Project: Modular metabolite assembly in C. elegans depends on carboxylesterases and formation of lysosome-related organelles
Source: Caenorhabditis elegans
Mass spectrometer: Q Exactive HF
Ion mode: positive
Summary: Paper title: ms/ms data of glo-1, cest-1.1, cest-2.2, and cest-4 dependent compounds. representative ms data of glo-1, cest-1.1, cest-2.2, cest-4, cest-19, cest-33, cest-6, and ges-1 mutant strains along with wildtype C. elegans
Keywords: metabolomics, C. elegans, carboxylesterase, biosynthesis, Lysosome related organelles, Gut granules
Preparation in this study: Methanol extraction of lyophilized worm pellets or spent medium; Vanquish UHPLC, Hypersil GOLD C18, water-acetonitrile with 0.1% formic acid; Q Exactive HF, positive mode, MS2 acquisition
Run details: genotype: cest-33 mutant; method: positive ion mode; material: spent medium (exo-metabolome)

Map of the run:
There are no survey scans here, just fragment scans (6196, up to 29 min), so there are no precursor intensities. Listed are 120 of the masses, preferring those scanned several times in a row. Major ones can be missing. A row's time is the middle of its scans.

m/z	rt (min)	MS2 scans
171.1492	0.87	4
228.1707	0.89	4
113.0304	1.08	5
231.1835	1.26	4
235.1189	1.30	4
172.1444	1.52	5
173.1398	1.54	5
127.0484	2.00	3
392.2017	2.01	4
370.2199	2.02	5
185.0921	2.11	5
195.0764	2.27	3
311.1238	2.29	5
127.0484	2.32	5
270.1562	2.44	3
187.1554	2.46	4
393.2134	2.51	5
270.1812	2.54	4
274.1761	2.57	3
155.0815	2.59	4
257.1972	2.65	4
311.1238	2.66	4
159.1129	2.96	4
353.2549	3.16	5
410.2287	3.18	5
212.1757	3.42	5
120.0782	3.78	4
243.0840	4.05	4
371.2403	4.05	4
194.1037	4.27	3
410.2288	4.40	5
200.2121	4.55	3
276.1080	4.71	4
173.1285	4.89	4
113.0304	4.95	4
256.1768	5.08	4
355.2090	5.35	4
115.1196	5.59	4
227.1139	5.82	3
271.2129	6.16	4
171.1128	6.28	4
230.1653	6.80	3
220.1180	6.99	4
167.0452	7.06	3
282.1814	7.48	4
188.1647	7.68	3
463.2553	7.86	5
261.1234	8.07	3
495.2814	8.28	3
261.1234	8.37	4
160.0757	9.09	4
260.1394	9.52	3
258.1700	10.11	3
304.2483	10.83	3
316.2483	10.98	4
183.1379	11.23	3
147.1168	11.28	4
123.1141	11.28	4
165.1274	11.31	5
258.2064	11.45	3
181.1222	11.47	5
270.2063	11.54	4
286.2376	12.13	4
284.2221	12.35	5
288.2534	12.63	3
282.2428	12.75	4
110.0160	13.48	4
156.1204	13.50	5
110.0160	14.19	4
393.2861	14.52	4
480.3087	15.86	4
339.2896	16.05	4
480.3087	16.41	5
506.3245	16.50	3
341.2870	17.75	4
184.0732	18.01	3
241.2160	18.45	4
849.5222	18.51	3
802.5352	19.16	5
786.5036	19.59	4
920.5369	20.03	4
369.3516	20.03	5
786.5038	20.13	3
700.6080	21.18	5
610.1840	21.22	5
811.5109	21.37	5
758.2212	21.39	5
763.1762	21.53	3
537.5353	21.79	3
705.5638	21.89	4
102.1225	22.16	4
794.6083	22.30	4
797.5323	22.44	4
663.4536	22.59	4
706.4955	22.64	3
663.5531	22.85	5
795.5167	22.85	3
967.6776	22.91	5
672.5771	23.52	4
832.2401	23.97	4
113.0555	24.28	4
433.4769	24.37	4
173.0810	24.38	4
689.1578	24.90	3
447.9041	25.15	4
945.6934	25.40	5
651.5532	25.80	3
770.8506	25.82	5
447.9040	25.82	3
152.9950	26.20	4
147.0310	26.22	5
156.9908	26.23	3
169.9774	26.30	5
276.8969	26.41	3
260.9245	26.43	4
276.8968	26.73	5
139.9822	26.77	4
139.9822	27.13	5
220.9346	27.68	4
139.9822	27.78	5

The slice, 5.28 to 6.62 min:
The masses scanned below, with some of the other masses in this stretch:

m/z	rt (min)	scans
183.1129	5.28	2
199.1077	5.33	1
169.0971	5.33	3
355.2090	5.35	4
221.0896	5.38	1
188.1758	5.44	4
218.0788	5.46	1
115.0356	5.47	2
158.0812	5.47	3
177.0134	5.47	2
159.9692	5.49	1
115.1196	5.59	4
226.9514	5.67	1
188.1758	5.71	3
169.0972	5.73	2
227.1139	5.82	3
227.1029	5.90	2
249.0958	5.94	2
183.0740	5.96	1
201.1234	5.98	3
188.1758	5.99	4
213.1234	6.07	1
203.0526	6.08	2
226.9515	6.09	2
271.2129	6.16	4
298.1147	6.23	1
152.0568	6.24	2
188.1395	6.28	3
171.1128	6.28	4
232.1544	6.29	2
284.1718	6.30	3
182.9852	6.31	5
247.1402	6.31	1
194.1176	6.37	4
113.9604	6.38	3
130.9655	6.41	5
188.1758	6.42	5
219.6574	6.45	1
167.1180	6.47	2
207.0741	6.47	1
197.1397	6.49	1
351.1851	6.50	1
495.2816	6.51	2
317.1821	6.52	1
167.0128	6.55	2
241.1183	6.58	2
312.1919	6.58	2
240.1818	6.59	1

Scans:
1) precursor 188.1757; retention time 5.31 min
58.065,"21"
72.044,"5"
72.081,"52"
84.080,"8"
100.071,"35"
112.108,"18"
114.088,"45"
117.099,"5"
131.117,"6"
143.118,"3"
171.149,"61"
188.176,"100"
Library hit: N8-Acetylspermidine; C9H21N3O; [M+H]+; C(CCCN=C(C)O)NCCCN. Alternative with the same formula: N1-Acetylspermidine (CC(=O)NCCCNCCCCN).
Annotated peaks:
- 188.176 = precursor
- 171.149 = C9H19N2O+ (loss of NH3)
- 143.118 = C7H15N2O+ (loss of C2H7N)
- 131.117 = C6H15N2O+ (loss of C3H7N)
- 84.080 = C5H10N+ (loss of C4H12N2O)
- 72.081 = C4H10N+ (loss of C5H12N2O)
- 72.044 = C3H6NO+ (loss of C6H16N2)
- 58.065 = C3H8N+ (loss of C6H14N2O)

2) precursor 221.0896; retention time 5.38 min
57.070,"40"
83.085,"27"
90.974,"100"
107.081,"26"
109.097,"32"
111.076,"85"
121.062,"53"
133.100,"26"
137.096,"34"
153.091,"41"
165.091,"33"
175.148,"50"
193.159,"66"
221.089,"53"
Ion formula probably C9H14N2NaO3+. Another ion of the same compound would help confirm this.

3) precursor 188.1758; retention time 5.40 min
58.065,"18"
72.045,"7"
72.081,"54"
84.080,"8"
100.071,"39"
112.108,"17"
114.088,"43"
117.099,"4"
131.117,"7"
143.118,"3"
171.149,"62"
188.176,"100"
C9H21N3O, seen as [M+H]+; assigned to N8-Acetylspermidine, CC(=O)NCCCCNCCCN. Estimated probability 0.96.
Structure candidates for C9H21N3O [M+H]+, most likely first:
- N8-Acetylspermidine, CC(=O)NCCCCNCCCN: 0.96
- something else: 0.04
Annotated peaks:
- 188.176 = precursor
- 171.149 = C9H19N2O+ (loss of NH3)
- 143.118 = C7H15N2O+ (loss of C2H7N)
- 131.117 = C6H15N2O+ (piece *NCCCCNC(C)=O)
- 84.080 = C5H10N+ (loss of C4H12N2O)
- 72.081 = C4H10N+ (loss of C5H12N2O)
- 72.045 = C3H6NO+ (loss of C6H16N2)
- 58.065 = C3H8N+ (loss of C6H14N2O)

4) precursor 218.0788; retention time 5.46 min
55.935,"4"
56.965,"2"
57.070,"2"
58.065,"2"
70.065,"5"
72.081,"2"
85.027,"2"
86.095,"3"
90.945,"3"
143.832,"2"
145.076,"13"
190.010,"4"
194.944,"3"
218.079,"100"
Composition C10H13NNaO3+; not identified further. Another ion of the same compound would help confirm this.

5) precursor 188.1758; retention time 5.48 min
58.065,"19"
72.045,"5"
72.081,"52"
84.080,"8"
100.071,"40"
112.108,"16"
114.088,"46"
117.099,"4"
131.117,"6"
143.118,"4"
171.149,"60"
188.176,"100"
C9H21N3O, seen as [M+H]+; assigned to N8-Acetylspermidine, CC(=O)NCCCCNCCCN. Estimated probability 0.96.
Structure candidates for C9H21N3O [M+H]+, most likely first:
- N8-Acetylspermidine, CC(=O)NCCCCNCCCN: 0.96
- something else: 0.04
Annotated peaks:
- 188.176 = precursor
- 171.149 = C9H19N2O+ (loss of NH3)
- 143.118 = C7H15N2O+ (loss of C2H7N)
- 131.117 = C6H15N2O+ (piece *NCCCCNC(C)=O)
- 84.080 = C5H10N+ (loss of C4H12N2O)
- 72.081 = C4H10N+ (loss of C5H12N2O)
- 72.045 = C3H6NO+ (loss of C6H16N2)
- 58.065 = C3H8N+ (loss of C6H14N2O)

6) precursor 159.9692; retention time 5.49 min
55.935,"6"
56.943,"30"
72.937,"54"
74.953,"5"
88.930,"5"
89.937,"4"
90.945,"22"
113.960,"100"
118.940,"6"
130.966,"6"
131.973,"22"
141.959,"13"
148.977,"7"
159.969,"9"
Reads as inorganic or metal-containing ion. Estimated probability 0.80.

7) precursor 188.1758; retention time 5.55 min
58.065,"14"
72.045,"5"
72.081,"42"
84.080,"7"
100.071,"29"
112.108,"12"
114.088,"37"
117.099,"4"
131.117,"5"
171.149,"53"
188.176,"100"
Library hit: N8-Acetylspermidine; C9H21N3O; [M+H]+; CC(O)=NCCCCNCCCN. Alternative with the same formula: N1-Acetylspermidine (CC(=O)NCCCNCCCCN).
Annotated peaks:
- 188.176 = precursor
- 171.149 = C9H19N2O+ (loss of NH3)
- 131.117 = C6H15N2O+ (loss of C3H7N)
- 84.080 = C5H10N+ (loss of C4H12N2O)
- 72.081 = C4H10N+ (loss of C5H12N2O)
- 72.045 = C3H6NO+ (loss of C6H16N2)
- 58.065 = C3H8N+ (loss of C6H14N2O)

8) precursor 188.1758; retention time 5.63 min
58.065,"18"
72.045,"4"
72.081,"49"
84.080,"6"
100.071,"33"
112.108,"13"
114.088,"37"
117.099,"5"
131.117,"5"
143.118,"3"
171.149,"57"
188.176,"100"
C9H21N3O, seen as [M+H]+; assigned to N8-Acetylspermidine, CC(=O)NCCCCNCCCN. Estimated probability 0.96. Likely class: Carboximidic acids and derivatives.
Structure candidates for C9H21N3O [M+H]+, most likely first:
- N8-Acetylspermidine, CC(=O)NCCCCNCCCN: 0.96
- something else: 0.04
Annotated peaks:
- 188.176 = precursor
- 171.149 = C9H19N2O+ (loss of NH3)
- 143.118 = C7H15N2O+ (loss of C2H7N)
- 131.117 = C6H15N2O+ (piece *NCCCCNC(C)=O)
- 84.080 = C5H10N+ (loss of C4H12N2O)
- 72.081 = C4H10N+ (loss of C5H12N2O)
- 72.045 = C3H6NO+ (loss of C6H16N2)
- 58.065 = C3H8N+ (loss of C6H14N2O)

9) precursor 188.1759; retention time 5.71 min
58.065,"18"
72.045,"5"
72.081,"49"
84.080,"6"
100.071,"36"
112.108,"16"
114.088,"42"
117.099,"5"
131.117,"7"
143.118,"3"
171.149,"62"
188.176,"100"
C9H21N3O, seen as [M+H]+; assigned to N8-Acetylspermidine, CC(=O)NCCCCNCCCN. Estimated probability 0.96.
Structure candidates for C9H21N3O [M+H]+, most likely first:
- N8-Acetylspermidine, CC(=O)NCCCCNCCCN: 0.96
- something else: 0.04
Annotated peaks:
- 188.176 = precursor
- 171.149 = C9H19N2O+ (loss of NH3)
- 143.118 = C7H15N2O+ (loss of C2H7N)
- 131.117 = C6H15N2O+ (piece *NCCCCNC(C)=O)
- 84.080 = C5H10N+ (loss of C4H12N2O)
- 72.081 = C4H10N+ (loss of C5H12N2O)
- 72.045 = C3H6NO+ (loss of C6H16N2)
- 58.065 = C3H8N+ (loss of C6H14N2O)

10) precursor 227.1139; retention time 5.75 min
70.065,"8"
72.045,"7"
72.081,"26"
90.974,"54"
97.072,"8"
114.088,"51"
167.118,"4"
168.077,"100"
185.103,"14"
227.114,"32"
Likely formula C9H14N4O3 ([M+H]+, ion C9H15N4O3+). Estimated probability 0.98.
Annotated peaks:
- 227.114 = precursor
- 185.103 = C7H13N4O2+ (loss of C2H2O)
- 168.077 = C7H10N3O2+ (loss of C2H5NO)
- 72.081 = C4H10N+ (loss of C5H5N3O3)
- 72.045 = C3H6NO+ (loss of C6H9N3O2)
- 70.065 = C4H8N+ (loss of C5H7N3O3)

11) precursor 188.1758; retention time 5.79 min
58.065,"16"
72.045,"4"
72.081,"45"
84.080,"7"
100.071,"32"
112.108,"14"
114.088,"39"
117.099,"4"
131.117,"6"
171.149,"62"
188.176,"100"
C9H21N3O, seen as [M+H]+; assigned to N8-Acetylspermidine, CC(=O)NCCCCNCCCN. Estimated probability 0.96.
Structure candidates for C9H21N3O [M+H]+, most likely first:
- N8-Acetylspermidine, CC(=O)NCCCCNCCCN: 0.96
- something else: 0.04
Annotated peaks:
- 188.176 = precursor
- 171.149 = C9H19N2O+ (loss of NH3)
- 131.117 = C6H15N2O+ (piece *NCCCCNC(C)=O)
- 84.080 = C5H10N+ (loss of C4H12N2O)
- 72.081 = C4H10N+ (loss of C5H12N2O)
- 72.045 = C3H6NO+ (loss of C6H16N2)
- 58.065 = C3H8N+ (loss of C6H14N2O)

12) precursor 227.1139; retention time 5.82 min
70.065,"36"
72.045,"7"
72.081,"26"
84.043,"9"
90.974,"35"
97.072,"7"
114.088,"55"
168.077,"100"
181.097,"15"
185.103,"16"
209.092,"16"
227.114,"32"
Likely formula C9H14N4O3 ([M+H]+, ion C9H15N4O3+). Estimated probability 0.99.
Annotated peaks:
- 227.114 = precursor
- 185.103 = C7H13N4O2+ (loss of C2H2O)
- 168.077 = C7H10N3O2+ (loss of C2H5NO)
- 84.043 = C4H6NO+ (loss of C5H9N3O2)
- 72.081 = C4H10N+ (loss of C5H5N3O3)
- 72.045 = C3H6NO+ (loss of C6H9N3O2)
- 70.065 = C4H8N+ (loss of C5H7N3O3)

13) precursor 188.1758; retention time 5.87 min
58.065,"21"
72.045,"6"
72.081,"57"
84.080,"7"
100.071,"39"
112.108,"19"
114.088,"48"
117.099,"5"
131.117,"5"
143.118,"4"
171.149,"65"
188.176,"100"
C9H21N3O, seen as [M+H]+; assigned to N8-Acetylspermidine, CC(=O)NCCCCNCCCN. Estimated probability 0.96.
Structure candidates for C9H21N3O [M+H]+, most likely first:
- N8-Acetylspermidine, CC(=O)NCCCCNCCCN: 0.96
- something else: 0.04
Annotated peaks:
- 188.176 = precursor
- 171.149 = C9H19N2O+ (loss of NH3)
- 143.118 = C7H15N2O+ (loss of C2H7N)
- 131.117 = C6H15N2O+ (piece *NCCCCNC(C)=O)
- 84.080 = C5H10N+ (loss of C4H12N2O)
- 72.081 = C4H10N+ (loss of C5H12N2O)
- 72.045 = C3H6NO+ (loss of C6H16N2)
- 58.065 = C3H8N+ (loss of C6H14N2O)

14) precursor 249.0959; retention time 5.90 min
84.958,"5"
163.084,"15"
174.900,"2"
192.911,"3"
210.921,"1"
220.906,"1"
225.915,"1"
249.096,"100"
Likely formula C9H14N4O3 ([M+Na]+, ion C9H14N4NaO3+). Another ion of the same compound would help confirm this. Estimated probability 0.92.
Annotated peaks:
- 249.096 = precursor
- 163.084 = C7H12N2NaO+ (loss of C2H2N2O2)

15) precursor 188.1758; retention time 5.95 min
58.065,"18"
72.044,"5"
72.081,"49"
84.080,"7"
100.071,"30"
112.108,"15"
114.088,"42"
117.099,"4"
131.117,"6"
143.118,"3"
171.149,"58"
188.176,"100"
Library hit: N8-Acetylspermidine; C9H21N3O; [M+H]+; CC(O)=NCCCCNCCCN. Ambiguous: N1-Acetylspermidine (CC(=O)NCCCNCCCCN) fits too.
Annotated peaks:
- 188.176 = precursor
- 171.149 = C9H19N2O+ (loss of NH3)
- 143.118 = C7H15N2O+ (loss of C2H7N)
- 131.117 = C6H15N2O+ (loss of C3H7N)
- 84.080 = C5H10N+ (loss of C4H12N2O)
- 72.081 = C4H10N+ (loss of C5H12N2O)
- 72.044 = C3H6NO+ (loss of C6H16N2)
- 58.065 = C3H8N+ (loss of C6H14N2O)

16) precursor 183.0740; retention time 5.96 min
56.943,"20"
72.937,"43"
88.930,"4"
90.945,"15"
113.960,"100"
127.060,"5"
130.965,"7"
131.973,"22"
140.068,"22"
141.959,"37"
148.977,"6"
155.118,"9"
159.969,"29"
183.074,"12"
Reads as inorganic or metal-containing ion. Estimated probability 0.80.

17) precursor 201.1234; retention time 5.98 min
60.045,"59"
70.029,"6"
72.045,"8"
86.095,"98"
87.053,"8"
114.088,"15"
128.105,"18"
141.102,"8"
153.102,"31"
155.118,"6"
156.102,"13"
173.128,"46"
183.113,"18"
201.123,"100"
Likely formula C9H16N2O3 ([M+H]+, ion C9H17N2O3+). Estimated probability 0.90.
Annotated peaks:
- 201.123 = precursor
- 183.113 = C9H15N2O2+ (loss of H2O)
- 173.128 = C8H17N2O2+ (loss of CO)
- 156.102 = C8H14NO2+ (loss of CH3NO)
- 155.118 = C8H15N2O+ (loss of CH2O2)
- 153.102 = C8H13N2O+ (loss of CH4O2)
- 141.102 = C7H13N2O+ (loss of C2H4O2)
- 86.095 = C5H12N+ (loss of C4H5NO3)
- 72.045 = C3H6NO+ (loss of C6H11NO2)
- 70.029 = C3H4NO+ (loss of C6H13NO2)
- 60.045 = C2H6NO+ (loss of C7H11NO2)

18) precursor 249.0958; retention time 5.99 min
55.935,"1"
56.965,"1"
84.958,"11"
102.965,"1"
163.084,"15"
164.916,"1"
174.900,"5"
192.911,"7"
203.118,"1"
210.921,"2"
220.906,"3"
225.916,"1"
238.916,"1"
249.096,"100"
Composition C9H14N4NaO3+; not identified further. Another ion of the same compound would help confirm this.

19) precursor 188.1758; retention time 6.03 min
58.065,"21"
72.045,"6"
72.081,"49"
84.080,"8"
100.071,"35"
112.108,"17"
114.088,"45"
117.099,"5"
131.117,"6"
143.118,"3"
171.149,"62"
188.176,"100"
[M+H]+ of N8-Acetylspermidine (C9H21N3O); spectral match. CC(O)=NCCCCNCCCN The isomer N1-Acetylspermidine (CC(=O)NCCCNCCCCN) fits about as well.
Annotated peaks:
- 188.176 = precursor
- 171.149 = C9H19N2O+ (loss of NH3)
- 143.118 = C7H15N2O+ (loss of C2H7N)
- 131.117 = C6H15N2O+ (loss of C3H7N)
- 84.080 = C5H10N+ (loss of C4H12N2O)
- 72.081 = C4H10N+ (loss of C5H12N2O)
- 72.045 = C3H6NO+ (loss of C6H16N2)
- 58.065 = C3H8N+ (loss of C6H14N2O)

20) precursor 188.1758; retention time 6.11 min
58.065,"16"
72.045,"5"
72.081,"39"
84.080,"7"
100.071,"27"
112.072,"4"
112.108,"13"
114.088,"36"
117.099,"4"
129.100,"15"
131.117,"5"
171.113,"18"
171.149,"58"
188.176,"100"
[M+H]+ of N8-Acetylspermidine (C9H21N3O); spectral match. C(N)CCNCCCCN=C(C)O Could also be N1-Acetylspermidine (CC(=O)NCCCNCCCCN).
Annotated peaks:
- 188.176 = precursor
- 171.149 = C9H19N2O+ (loss of NH3)
- 131.117 = C6H15N2O+ (loss of C3H7N)
- 84.080 = C5H10N+ (loss of C4H12N2O)
- 72.081 = C4H10N+ (loss of C5H12N2O)
- 72.045 = C3H6NO+ (loss of C6H16N2)
- 58.065 = C3H8N+ (loss of C6H14N2O)

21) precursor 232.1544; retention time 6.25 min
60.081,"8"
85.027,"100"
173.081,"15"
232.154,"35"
CAR 4:0, C11H21NO4, [M+H]+; acylcarnitine by its class-specific fragments.
Annotated peaks:
- 232.154 = precursor
- 173.081 = C8H13O4+ (loss of C3H9N)
- 85.027 = C4H5O2+ (loss of C7H17NO2)
- 60.081 = C3H10N+ (loss of C8H12O4)

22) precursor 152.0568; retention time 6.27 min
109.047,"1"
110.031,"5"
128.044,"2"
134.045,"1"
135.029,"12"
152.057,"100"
guanine, C5H5N5O, [M+H]+, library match (level 2). SMILES Nc1nc(=O)c2[nH]cnc2[nH]1.
Annotated peaks:
- 152.057 = precursor
- 135.029 = C5H3N4O+ (loss of NH3)
- 134.045 = C5H4N5+ (loss of H2O)

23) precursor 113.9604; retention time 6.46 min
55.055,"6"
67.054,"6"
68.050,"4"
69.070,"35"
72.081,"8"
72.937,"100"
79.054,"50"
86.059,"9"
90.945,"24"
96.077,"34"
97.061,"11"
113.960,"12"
Formula: undetermined. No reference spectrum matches.

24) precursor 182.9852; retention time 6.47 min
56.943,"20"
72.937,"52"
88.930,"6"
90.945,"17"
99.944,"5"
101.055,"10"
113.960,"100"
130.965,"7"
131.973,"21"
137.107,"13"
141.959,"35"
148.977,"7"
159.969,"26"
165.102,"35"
Reads as inorganic or metal-containing ion. Estimated probability 0.80.

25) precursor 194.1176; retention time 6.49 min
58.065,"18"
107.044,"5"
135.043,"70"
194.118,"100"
Tentatively (4-carboxyphenyl)methyl-trimethylazanium, C[N+](C)(C)Cc1ccc(C(=O)O)cc1 (C11H16NO2, [M]+). Estimated probability 0.58.
Structure candidates for C11H16NO2 [M]+, most likely first:
- (4-carboxyphenyl)methyl-trimethylazanium, C[N+](C)(C)Cc1ccc(C(=O)O)cc1: 0.58
- (3-carboxyphenyl)methyl-trimethylazanium, C[N+](C)(C)Cc1cccc(C(=O)O)c1: 0.06
- something else: 0.36
Annotated peaks:
- 194.118 = precursor
- 135.043 = C8H7O2+ (loss of C3H9N)
- 58.065 = C3H8N+ (loss of C8H8O2)

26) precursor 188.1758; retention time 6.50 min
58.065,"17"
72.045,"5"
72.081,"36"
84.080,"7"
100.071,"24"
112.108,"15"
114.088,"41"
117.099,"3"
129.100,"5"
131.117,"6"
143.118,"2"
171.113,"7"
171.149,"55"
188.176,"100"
C9H21N3O, seen as [M+H]+; assigned to N8-Acetylspermidine, CC(=O)NCCCCNCCCN. Estimated probability 0.96.
Structure candidates for C9H21N3O [M+H]+, most likely first:
- N8-Acetylspermidine, CC(=O)NCCCCNCCCN: 0.96
- something else: 0.04
Annotated peaks:
- 188.176 = precursor
- 171.149 = C9H19N2O+ (loss of NH3)
- 143.118 = C7H15N2O+ (loss of C2H7N)
- 131.117 = C6H15N2O+ (piece *NCCCCNC(C)=O)
- 84.080 = C5H10N+ (loss of C4H12N2O)
- 72.081 = C4H10N+ (loss of C5H12N2O)
- 72.045 = C3H6NO+ (loss of C6H16N2)
- 58.065 = C3H8N+ (loss of C6H14N2O)

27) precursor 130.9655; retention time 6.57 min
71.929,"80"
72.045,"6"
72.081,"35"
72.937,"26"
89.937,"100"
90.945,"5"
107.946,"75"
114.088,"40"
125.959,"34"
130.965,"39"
Reads as inorganic or metal-containing ion. Estimated probability 0.80.

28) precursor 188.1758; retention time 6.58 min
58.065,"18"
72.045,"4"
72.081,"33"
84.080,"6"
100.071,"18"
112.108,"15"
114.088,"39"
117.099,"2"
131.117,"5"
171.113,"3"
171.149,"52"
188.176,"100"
C9H21N3O, seen as [M+H]+; assigned to N8-Acetylspermidine, CC(=O)NCCCCNCCCN. Estimated probability 0.96.
Structure candidates for C9H21N3O [M+H]+, most likely first:
- N8-Acetylspermidine, CC(=O)NCCCCNCCCN: 0.96
- something else: 0.04
Annotated peaks:
- 188.176 = precursor
- 171.149 = C9H19N2O+ (loss of NH3)
- 131.117 = C6H15N2O+ (piece *NCCCCNC(C)=O)
- 84.080 = C5H10N+ (loss of C4H12N2O)
- 72.081 = C4H10N+ (loss of C5H12N2O)
- 72.045 = C3H6NO+ (loss of C6H16N2)
- 58.065 = C3H8N+ (loss of C6H14N2O)

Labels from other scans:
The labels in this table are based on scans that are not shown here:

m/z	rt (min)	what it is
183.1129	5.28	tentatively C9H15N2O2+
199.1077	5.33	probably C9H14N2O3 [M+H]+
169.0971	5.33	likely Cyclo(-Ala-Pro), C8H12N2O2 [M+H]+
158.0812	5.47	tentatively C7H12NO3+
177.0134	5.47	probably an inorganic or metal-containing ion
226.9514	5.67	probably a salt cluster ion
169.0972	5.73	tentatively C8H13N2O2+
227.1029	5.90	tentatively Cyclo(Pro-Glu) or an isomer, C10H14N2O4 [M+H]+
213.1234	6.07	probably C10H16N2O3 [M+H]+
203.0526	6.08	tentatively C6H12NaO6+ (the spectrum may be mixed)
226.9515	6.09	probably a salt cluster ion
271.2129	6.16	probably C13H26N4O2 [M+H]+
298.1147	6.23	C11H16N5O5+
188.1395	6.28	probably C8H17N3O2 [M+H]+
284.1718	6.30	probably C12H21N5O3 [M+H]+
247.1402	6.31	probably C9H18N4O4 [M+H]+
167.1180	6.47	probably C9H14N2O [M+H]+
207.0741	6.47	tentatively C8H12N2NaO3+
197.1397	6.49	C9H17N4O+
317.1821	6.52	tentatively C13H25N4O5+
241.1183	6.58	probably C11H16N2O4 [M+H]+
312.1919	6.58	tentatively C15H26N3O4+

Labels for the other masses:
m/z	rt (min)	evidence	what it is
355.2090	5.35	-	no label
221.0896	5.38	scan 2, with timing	probably [M+Na]+ of the molecule that gives 199.1077 (C9H14N2O3)
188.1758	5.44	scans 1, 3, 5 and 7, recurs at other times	putatively N8-Acetylspermidine or an isomer, C9H21N3O [M+H]+ (perhaps background, or a peak's tail)
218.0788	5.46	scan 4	probably C10H13NNaO3+
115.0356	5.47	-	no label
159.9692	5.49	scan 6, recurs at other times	probably an inorganic or metal-containing ion (perhaps background, or a peak's tail)
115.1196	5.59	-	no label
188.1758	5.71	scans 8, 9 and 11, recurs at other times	N8-Acetylspermidine, C9H21N3O [M+H]+ (perhaps background, or a peak's tail)
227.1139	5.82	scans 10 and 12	probably C9H14N4O3 [M+H]+
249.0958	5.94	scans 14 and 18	probably C9H14N4O3 [M+Na]+
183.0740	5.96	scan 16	probably an inorganic or metal-containing ion
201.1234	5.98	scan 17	probably C9H16N2O3 [M+H]+
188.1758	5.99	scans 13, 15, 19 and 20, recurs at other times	N8-Acetylspermidine, C9H21N3O [M+H]+ (perhaps background, or a peak's tail)
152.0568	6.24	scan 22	putatively guanine, C5H5N5O [M+H]+
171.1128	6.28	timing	probably [M+H-NH3]+ of the molecule that gives 188.1395 (C8H17N3O2)
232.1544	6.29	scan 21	CAR 4:0, C11H21NO4 [M+H]+
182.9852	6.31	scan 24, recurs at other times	probably an inorganic or metal-containing ion (perhaps background, or a peak's tail)
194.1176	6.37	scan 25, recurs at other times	tentatively (4-carboxyphenyl)methyl-trimethylazanium, C11H16NO2 [M]+, usually a lab contaminant (perhaps background, or a peak's tail)
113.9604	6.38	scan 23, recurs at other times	no label (perhaps background, or a peak's tail)
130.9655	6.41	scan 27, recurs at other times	probably an inorganic or metal-containing ion (perhaps background, or a peak's tail)
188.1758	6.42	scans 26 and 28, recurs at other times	N8-Acetylspermidine, C9H21N3O [M+H]+ (perhaps background, or a peak's tail)
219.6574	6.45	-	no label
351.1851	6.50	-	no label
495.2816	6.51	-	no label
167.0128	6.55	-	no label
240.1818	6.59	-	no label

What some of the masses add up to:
- At 5.33 min, 2 masses probably come from one molecule, C9H14N2O3: 199.1077 [M+H]+ and 221.0896 [M+Na]+.
- At 6.28 min, 2 masses probably come from one molecule, C8H17N3O2: 188.1395 [M+H]+ and 171.1128 [M+H-NH3]+.